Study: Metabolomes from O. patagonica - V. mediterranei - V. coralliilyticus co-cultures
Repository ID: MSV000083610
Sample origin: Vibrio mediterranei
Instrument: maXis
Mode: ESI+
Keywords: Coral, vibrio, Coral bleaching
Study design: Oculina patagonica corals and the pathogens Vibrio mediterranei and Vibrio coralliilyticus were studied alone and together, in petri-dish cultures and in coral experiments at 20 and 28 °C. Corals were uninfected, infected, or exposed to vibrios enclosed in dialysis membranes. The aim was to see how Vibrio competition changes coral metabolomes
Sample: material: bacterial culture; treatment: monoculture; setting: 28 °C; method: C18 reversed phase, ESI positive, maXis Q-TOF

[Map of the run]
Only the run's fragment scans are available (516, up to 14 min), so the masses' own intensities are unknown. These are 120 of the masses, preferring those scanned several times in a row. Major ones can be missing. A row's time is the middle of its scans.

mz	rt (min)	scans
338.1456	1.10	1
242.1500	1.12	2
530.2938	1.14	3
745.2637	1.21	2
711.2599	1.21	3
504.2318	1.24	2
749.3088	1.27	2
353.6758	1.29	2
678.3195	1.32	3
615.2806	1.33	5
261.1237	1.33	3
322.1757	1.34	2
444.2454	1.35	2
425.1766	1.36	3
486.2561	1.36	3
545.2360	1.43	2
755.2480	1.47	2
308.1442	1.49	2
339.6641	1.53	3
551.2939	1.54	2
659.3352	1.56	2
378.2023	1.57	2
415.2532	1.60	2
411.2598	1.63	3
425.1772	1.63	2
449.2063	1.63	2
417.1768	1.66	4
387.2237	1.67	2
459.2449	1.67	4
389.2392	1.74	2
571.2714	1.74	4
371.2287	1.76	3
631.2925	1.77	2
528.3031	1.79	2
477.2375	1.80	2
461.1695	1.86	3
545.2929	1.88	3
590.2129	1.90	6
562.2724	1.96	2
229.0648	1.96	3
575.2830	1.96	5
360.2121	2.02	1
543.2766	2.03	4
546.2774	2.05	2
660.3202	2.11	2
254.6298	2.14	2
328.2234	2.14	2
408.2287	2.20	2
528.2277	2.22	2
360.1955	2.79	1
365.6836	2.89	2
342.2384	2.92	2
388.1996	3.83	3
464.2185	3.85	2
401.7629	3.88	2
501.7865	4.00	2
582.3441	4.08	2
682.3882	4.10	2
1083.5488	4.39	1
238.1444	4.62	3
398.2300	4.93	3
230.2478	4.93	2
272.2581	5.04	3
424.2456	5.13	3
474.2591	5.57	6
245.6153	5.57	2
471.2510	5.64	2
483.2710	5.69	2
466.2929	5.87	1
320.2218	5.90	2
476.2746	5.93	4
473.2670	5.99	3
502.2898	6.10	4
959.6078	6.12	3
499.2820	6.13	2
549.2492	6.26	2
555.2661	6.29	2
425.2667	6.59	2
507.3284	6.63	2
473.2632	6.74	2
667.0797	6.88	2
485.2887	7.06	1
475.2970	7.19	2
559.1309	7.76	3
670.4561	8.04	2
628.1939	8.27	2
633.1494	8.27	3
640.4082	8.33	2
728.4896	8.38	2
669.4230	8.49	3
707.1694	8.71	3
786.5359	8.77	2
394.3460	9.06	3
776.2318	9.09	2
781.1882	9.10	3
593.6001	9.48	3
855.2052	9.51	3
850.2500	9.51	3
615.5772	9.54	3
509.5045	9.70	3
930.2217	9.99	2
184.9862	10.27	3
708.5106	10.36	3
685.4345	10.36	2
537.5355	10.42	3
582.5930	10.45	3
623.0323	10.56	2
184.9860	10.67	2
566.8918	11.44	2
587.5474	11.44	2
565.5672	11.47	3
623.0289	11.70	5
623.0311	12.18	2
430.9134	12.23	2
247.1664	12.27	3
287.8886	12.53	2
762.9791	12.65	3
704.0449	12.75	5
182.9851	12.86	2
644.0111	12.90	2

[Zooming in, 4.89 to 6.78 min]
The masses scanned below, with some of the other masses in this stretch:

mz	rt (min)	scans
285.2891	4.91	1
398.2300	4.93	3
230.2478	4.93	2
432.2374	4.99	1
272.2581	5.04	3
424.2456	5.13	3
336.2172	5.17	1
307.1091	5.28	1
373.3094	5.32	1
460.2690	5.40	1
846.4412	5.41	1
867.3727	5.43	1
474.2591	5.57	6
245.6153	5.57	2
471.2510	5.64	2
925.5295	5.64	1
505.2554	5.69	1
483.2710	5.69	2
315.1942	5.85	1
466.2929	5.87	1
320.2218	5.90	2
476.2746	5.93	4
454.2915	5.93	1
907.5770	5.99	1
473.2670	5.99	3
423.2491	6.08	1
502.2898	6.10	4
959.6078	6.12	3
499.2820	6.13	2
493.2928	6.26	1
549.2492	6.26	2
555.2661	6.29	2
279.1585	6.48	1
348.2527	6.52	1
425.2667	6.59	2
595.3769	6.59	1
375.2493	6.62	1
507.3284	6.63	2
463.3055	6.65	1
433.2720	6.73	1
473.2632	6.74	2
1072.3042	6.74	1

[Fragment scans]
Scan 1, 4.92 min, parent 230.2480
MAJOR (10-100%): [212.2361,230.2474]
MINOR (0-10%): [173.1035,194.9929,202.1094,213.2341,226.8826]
Tentative composition C14H32NO+.

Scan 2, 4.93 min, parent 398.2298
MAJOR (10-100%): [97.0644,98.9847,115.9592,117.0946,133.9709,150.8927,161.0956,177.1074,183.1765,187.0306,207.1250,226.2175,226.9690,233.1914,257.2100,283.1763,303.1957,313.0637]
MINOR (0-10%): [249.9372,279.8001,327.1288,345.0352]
Lipid: LPE 12:0 (C17H36NO7P, [M+H]+).
Annotated peaks:
- 97.0644 C6H9O+
- 98.9847 H4O4P+
- 161.0956 C11H13O+
- 226.2175 C14H28NO+ loss of C3H9O6P
- 233.1914 C16H25O+
- 257.2100 C15H29O3+ loss of C2H8NO4P

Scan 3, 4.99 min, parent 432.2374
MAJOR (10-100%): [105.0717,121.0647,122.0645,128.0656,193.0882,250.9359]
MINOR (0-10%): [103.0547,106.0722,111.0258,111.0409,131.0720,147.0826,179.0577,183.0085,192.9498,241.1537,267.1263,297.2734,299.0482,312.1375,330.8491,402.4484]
Tentative composition C24H34NO6+. Much of the strong signal is not assigned to this ion.

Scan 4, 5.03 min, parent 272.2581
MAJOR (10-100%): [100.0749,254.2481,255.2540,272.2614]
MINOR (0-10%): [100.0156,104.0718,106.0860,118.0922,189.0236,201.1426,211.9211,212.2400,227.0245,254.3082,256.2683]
Ion C16H34NO2+, likely [M+H]+ of C16H33NO2; structure open. A better scan would help confirm this.
Annotated peaks:
- 100.0749 C5H10NO+ loss of C11H24O
- 104.0718 C4H10NO2+ loss of C12H24
- 106.0860 C4H12NO2+ loss of C12H22
- 254.2481 C16H32NO+ loss of H2O
- 272.2614 C16H34NO2+ (precursor)

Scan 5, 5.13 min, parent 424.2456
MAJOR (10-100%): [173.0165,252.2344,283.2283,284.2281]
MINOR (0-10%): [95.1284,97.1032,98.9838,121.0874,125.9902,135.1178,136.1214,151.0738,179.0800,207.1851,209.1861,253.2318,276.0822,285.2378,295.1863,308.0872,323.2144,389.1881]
Fragments are those of a lysophosphatidylethanolamine. Mass fits LPE 14:1, C19H38NO7P, as [M+H]+.
Annotated peaks:
- 98.9838 H4O4P+
- 135.1178 C10H15+
- 252.2344 C16H30NO+ loss of C3H9O6P
- 283.2283 C17H31O3+ loss of C2H8NO4P

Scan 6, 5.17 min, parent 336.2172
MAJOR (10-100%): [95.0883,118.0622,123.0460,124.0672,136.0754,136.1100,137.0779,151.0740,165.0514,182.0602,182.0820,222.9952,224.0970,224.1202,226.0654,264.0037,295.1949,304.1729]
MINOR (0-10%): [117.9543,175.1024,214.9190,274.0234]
Likely C10:0 N-Acyl Tyrosine, CCCCCCCCCC(=O)NC(Cc1ccc(O)cc1)C(=O)O or a close isomer (C19H29NO4, [M+H]+). Much of the strong signal is not assigned to this ion.

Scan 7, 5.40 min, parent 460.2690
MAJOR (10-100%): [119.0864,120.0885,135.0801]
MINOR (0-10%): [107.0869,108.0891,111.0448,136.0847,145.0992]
The ion is C26H38NO6+. A better scan would help confirm this.
Annotated peaks:
- 107.0869 C8H11+
- 111.0448 C6H7O2+
- 119.0864 C9H11+
- 135.0801 C9H11O+

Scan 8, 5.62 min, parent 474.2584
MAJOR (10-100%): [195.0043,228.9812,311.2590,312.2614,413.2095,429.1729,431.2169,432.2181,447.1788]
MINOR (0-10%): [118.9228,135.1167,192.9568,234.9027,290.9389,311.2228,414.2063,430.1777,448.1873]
A weak lead: LPE 16:1, C21H42NO7P, [M+Na]+.
Annotated peaks:
- 135.1167 C10H15+
- 311.2228 C18H31O4+
- 311.2590 C19H35O3+ loss of C2H7NNaO4P
- 413.2095 C19H35NaO6P+ loss of C2H7NO
- 431.2169 C19H37NaO7P+ loss of C2H5N

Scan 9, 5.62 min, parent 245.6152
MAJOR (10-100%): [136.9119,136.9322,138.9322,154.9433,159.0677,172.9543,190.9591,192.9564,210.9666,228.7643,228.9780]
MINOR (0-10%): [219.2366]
Reads as inorganic or metal-containing ion.

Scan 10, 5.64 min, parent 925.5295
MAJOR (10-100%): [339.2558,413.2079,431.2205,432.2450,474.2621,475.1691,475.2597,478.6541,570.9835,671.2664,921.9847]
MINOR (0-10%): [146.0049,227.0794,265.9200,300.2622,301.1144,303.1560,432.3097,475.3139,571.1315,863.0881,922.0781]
Elutes with scan 8, and the two masses fit one molecule, C21H42NO7P, as [M+Na]+ there and [2M+Na]+ here. A weak lead: LPE 16:1, C21H42NO7P, [2M+Na]+. Another ion of the same compound would help confirm this.
Annotated peaks:
- 571.1315 C19H34NaO14P2+
- 671.2664 C25H50N2NaO13P2+

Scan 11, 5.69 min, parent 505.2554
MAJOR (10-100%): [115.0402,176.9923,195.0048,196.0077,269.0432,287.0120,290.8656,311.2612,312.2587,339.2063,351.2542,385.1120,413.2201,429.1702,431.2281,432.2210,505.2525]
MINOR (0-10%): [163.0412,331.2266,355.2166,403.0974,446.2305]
Tentative composition C22H43NaO9P+. Class: Glycerophospholipids.
Annotated peaks:
- 115.0402 C5H7O3+
- 176.9923 C3H7NaO5P+
- 351.2542 C21H35O4+
- 505.2525 C22H43NaO9P+ (precursor)

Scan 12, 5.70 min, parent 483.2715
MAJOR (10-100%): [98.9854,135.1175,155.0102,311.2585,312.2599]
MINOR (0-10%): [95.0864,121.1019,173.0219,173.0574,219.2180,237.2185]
Ion C22H44O9P+, likely [M+H]+ of C22H43O9P; structure open. Class: Glycerophospholipids.
Annotated peaks:
- 95.0864 C7H11+
- 98.9854 H4O4P+
- 121.1019 C9H13+
- 135.1175 C10H15+
- 155.0102 C3H8O5P+
- 173.0219 C3H10O6P+
- 173.0574 C4H14O5P+
- 311.2585 C19H35O3+ loss of C3H9O6P

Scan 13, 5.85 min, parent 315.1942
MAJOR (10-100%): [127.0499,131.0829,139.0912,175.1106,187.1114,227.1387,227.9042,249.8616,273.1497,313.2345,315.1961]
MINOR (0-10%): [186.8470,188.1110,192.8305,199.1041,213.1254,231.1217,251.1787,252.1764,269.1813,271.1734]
[M+H]+ of C20H26O3; a weak lead is CC(C)c1ccc2c(c1)C(=O)CC1C(C)(C(=O)O)CCCC21C or something close to it.
Chance of each structure for C20H26O3 [M+H]+:
- CC(C)c1ccc2c(c1)C(=O)CC1C(C)(C(=O)O)CCCC21C, p=0.36
- not listed, p=0.64
Annotated peaks:
- 175.1106 C12H15O+ loss of C8H12O2
- 187.1114 C13H15O+ loss of C7H12O2
- 251.1787 C19H23+ loss of CH2O2 + H2O
- 273.1497 C17H21O3+ loss of C3H6
- 315.1961 C20H27O3+ (precursor)

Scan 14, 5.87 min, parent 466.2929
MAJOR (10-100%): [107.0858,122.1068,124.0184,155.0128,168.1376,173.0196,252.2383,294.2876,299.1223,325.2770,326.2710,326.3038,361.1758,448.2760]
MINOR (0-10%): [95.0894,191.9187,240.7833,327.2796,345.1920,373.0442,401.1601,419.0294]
Level 3: LPE 17:1 | C22H44NO7P | [M+H]+. Double-bond position and branching are not determined.
Annotated peaks:
- 107.0858 C8H11+
- 168.1376 C10H18NO+
- 326.2710 C19H36NO3+ loss of C3H9O4P
- 326.3038 C20H40NO2+ loss of C2H5O5P

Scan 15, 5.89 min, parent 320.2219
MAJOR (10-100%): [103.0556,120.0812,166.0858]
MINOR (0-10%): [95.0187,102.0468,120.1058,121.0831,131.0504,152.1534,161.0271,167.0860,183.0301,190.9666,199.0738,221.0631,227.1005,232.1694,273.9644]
[M+H]+ of C19H29NO3; best candidate, uncertain: Phe-C10:0, CCCCCCCCCC(=O)NC(Cc1ccccc1)C(=O)O. Class: Carboxylic acids and derivatives.
Chance of each structure for C19H29NO3 [M+H]+:
- Phe-C10:0, CCCCCCCCCC(=O)NC(Cc1ccccc1)C(=O)O, p=0.56
- not listed, p=0.44
Annotated peaks:
- 103.0556 C8H7+
- 120.0812 C8H10N+
- 131.0504 C9H7O+ loss of C10H23NO2
- 166.0858 C9H12NO2+ loss of C10H18O
- 167.0860 C13H11+
- 232.1694 C15H22NO+ loss of C4H8O2

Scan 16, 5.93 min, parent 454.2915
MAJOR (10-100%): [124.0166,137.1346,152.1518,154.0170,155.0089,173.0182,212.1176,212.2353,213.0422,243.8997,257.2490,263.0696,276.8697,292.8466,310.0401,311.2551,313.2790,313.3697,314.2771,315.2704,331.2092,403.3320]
Tentative composition C21H45NO7P+. Much of the strong signal is not assigned to this ion.

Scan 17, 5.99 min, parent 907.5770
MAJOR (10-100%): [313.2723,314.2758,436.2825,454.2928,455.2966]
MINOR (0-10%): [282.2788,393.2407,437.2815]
The ion is C42H89N2O14P2+. Class: Glycerophospholipids.
Annotated peaks:
- 282.2788 C18H36NO+
- 313.2723 C19H37O3+

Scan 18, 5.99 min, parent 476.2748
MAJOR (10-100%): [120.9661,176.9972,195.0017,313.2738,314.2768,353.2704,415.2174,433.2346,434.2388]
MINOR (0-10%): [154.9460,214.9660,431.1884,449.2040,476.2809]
Tentative: LPE 16:0 (C21H44NO7P, [M+Na]+). (lysophosphatidylethanolamine).
Annotated peaks:
- 195.0017 C3H9NaO6P+
- 313.2738 C19H37O3+ loss of C2H7NNaO4P
- 433.2346 C19H39NaO7P+ loss of C2H5N

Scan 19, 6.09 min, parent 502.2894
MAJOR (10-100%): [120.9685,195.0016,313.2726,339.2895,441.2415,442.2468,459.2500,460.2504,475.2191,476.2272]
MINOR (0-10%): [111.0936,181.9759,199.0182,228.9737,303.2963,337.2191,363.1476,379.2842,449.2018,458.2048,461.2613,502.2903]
Ion C23H46NNaO7P+, likely [M+Na]+ of C23H46NO7P; structure open. Class: Glycerophospholipids.
Annotated peaks:
- 120.9685 C2H2O4P+
- 195.0016 C3H9NaO6P+
- 313.2726 C19H37O3+ loss of C4H9NNaO4P
- 379.2842 C21H40NaO4+ loss of C2H6NO3P
- 441.2415 C21H39NaO6P+ loss of C2H7NO
- 459.2500 C21H41NaO7P+ loss of C2H5N
- 461.2613 C21H43NaO7P+ loss of C2H3N
- 502.2903 C23H46NNaO7P+ (precursor)

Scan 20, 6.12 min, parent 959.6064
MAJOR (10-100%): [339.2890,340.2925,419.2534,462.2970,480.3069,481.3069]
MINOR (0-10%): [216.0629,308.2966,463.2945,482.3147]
Elutes with scan 19, and the two masses fit one molecule, C23H46NO7P, as [M+Na]+ there and [2M+H]+ here. The ion is then C46H93N2O14P2+.
Annotated peaks:
- 216.0629 C5H15NO6P+
- 308.2966 C20H38NO+
- 339.2890 C21H39O3+

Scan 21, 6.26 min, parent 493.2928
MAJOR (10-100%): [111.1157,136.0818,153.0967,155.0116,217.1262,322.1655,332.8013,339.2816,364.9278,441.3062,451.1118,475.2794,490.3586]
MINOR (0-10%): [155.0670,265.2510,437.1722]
Tentative composition C24H46O8P+.
Annotated peaks:
- 111.1157 C8H15+
- 265.2510 C18H33O+
- 475.2794 C24H44O7P+ loss of H2O

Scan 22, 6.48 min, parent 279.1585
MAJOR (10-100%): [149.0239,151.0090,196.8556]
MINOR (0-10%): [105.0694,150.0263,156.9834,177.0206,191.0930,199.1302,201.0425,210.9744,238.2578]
Ion C16H23O4+, likely [M+H]+ of C16H22O4; structure open. Class: Benzene and substituted derivatives.
Chance of each structure for C16H22O4 [M+H]+:
- Dibutyl phthalate, CCCCOC(=O)c1ccccc1C(=O)OCCCC, p=0.13
- Diisobutyl phthalate, CC(C)COC(=O)c1ccccc1C(=O)OCC(C)C, p=0.04
- Octyl hydrogen phthalate, CCCCCCCCOC(=O)c1ccccc1C(=O)O, p=0.03
- not listed, p=0.80
Annotated peaks:
- 105.0694 C8H9+ loss of C8H14O4
- 149.0239 C8H5O3+ loss of C8H18O

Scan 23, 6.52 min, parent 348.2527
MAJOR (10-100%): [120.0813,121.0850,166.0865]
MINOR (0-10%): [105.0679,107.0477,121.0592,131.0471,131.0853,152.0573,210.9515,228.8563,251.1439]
The ion is C21H34NO3+. Class: Carboxylic acids and derivatives.
Annotated peaks:
- 120.0813 C8H10N+
- 131.0853 C10H11+
- 166.0865 C9H12NO2+ loss of C12H22O

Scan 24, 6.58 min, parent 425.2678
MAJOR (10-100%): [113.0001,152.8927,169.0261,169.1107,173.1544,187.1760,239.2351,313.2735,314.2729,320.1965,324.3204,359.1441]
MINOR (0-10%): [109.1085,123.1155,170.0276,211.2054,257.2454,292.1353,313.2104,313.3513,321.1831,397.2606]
[M+H]+ of C20H41O7P; a weak lead is CCCCCCCCCCCCCCCC(=O)OCC(O)COP(=O)(O)OC or something close to it. Class: Glycerophospholipids.
Annotated peaks:
- 113.0001 CH6O4P+
- 169.0261 C4H10O5P+
- 173.1544 C10H21O2+
- 211.2054 C14H27O+
- 239.2351 C16H31O+ loss of C4H11O6P
- 313.2735 C19H37O3+ loss of CH5O4P
- 321.1831 C15H30O5P+ loss of C5H12O2

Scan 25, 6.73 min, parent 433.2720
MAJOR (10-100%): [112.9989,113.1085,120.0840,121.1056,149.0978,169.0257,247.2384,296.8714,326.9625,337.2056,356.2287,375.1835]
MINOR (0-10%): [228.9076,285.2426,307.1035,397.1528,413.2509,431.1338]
Tentative composition C22H42O6P+. Another ion of the same compound would help confirm this.
Annotated peaks:
- 112.9989 CH6O4P+
- 169.0257 C4H10O5P+
- 285.2426 C17H33O3+ loss of C5H9O3P

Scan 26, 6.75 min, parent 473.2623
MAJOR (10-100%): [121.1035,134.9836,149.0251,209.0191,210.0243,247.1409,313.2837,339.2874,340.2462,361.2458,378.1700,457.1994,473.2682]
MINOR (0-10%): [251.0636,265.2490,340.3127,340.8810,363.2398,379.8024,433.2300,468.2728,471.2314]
Tentative composition C22H43NaO7P+.

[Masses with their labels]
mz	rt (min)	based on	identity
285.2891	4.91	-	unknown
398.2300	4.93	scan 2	LPE 12:0, C17H36NO7P [M+H]+
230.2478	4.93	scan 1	tentatively C14H32NO+
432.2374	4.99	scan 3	tentatively C24H34NO6+ (the spectrum may be mixed)
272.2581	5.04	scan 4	probably C16H33NO2 [M+H]+
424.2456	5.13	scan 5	LPE 14:1, C19H38NO7P [M+H]+
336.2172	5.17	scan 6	likely C10:0 N-Acyl Tyrosine or an isomer, C19H29NO4 [M+H]+ (the spectrum may be mixed)
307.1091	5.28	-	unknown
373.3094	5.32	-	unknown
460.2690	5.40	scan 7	probably C26H38NO6+
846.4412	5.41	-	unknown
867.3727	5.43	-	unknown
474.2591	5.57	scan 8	tentatively LPE 16:1, C21H42NO7P [M+Na]+
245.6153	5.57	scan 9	probably an inorganic or metal-containing ion
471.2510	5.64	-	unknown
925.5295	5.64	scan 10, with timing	probably [2M+Na]+ of the molecule that gives 474.2591 (tentatively LPE 16:1)
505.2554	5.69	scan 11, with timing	probably [M+Na]+ of the molecule that gives 483.2710 (C22H43O9P)
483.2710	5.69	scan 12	probably C22H43O9P [M+H]+
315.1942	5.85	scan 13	tentatively CC(C)c1ccc2c(c1)C(=O)CC1C(C)(C(=O)O)CCCC21C or an isomer, C20H26O3 [M+H]+
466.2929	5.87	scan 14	LPE 17:1, C22H44NO7P [M+H]+
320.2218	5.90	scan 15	tentatively Phe-C10:0, C19H29NO3 [M+H]+
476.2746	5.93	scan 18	tentatively LPE 16:0 or an isomer, C21H44NO7P [M+Na]+
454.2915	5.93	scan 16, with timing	probably [M+H]+ of the molecule that gives 476.2746 (tentatively LPE 16:0 or an isomer)
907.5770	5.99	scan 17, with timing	probably [2M+H]+ of the molecule that gives 476.2746 (tentatively LPE 16:0 or an isomer)
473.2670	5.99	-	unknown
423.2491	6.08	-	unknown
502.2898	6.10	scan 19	probably C23H46NO7P [M+Na]+
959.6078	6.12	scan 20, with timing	probably [2M+H]+ of the molecule that gives 502.2898 (C23H46NO7P)
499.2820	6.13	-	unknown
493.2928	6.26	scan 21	tentatively C24H46O8P+
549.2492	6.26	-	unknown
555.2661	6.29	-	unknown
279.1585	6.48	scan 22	probably C16H22O4 [M+H]+
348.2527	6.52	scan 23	C21H34NO3+
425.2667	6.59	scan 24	tentatively CCCCCCCCCCCCCCCC(=O)OCC(O)COP(=O)(O)OC or an isomer, C20H41O7P [M+H]+
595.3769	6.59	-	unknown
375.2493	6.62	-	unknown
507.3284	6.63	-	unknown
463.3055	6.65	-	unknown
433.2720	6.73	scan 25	tentatively C22H42O6P+
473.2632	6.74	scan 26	tentatively C22H43NaO7P+
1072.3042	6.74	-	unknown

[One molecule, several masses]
- At 5.57 min, 2 masses probably come from one molecule, tentatively LPE 16:1 (C21H42NO7P): 474.2591 [M+Na]+ and 925.5295 [2M+Na]+.
- At 5.69 min, 2 masses probably come from one molecule, C22H43O9P: 483.2710 [M+H]+ and 505.2554 [M+Na]+.
- At 5.93 min, 3 masses probably come from one molecule, tentatively LPE 16:0 or an isomer (C21H44NO7P): 476.2746 [M+Na]+, 454.2915 [M+H]+ and 907.5770 [2M+H]+.
- At 6.10 min, 2 masses probably come from one molecule, C23H46NO7P: 502.2898 [M+Na]+ and 959.6078 [2M+H]+.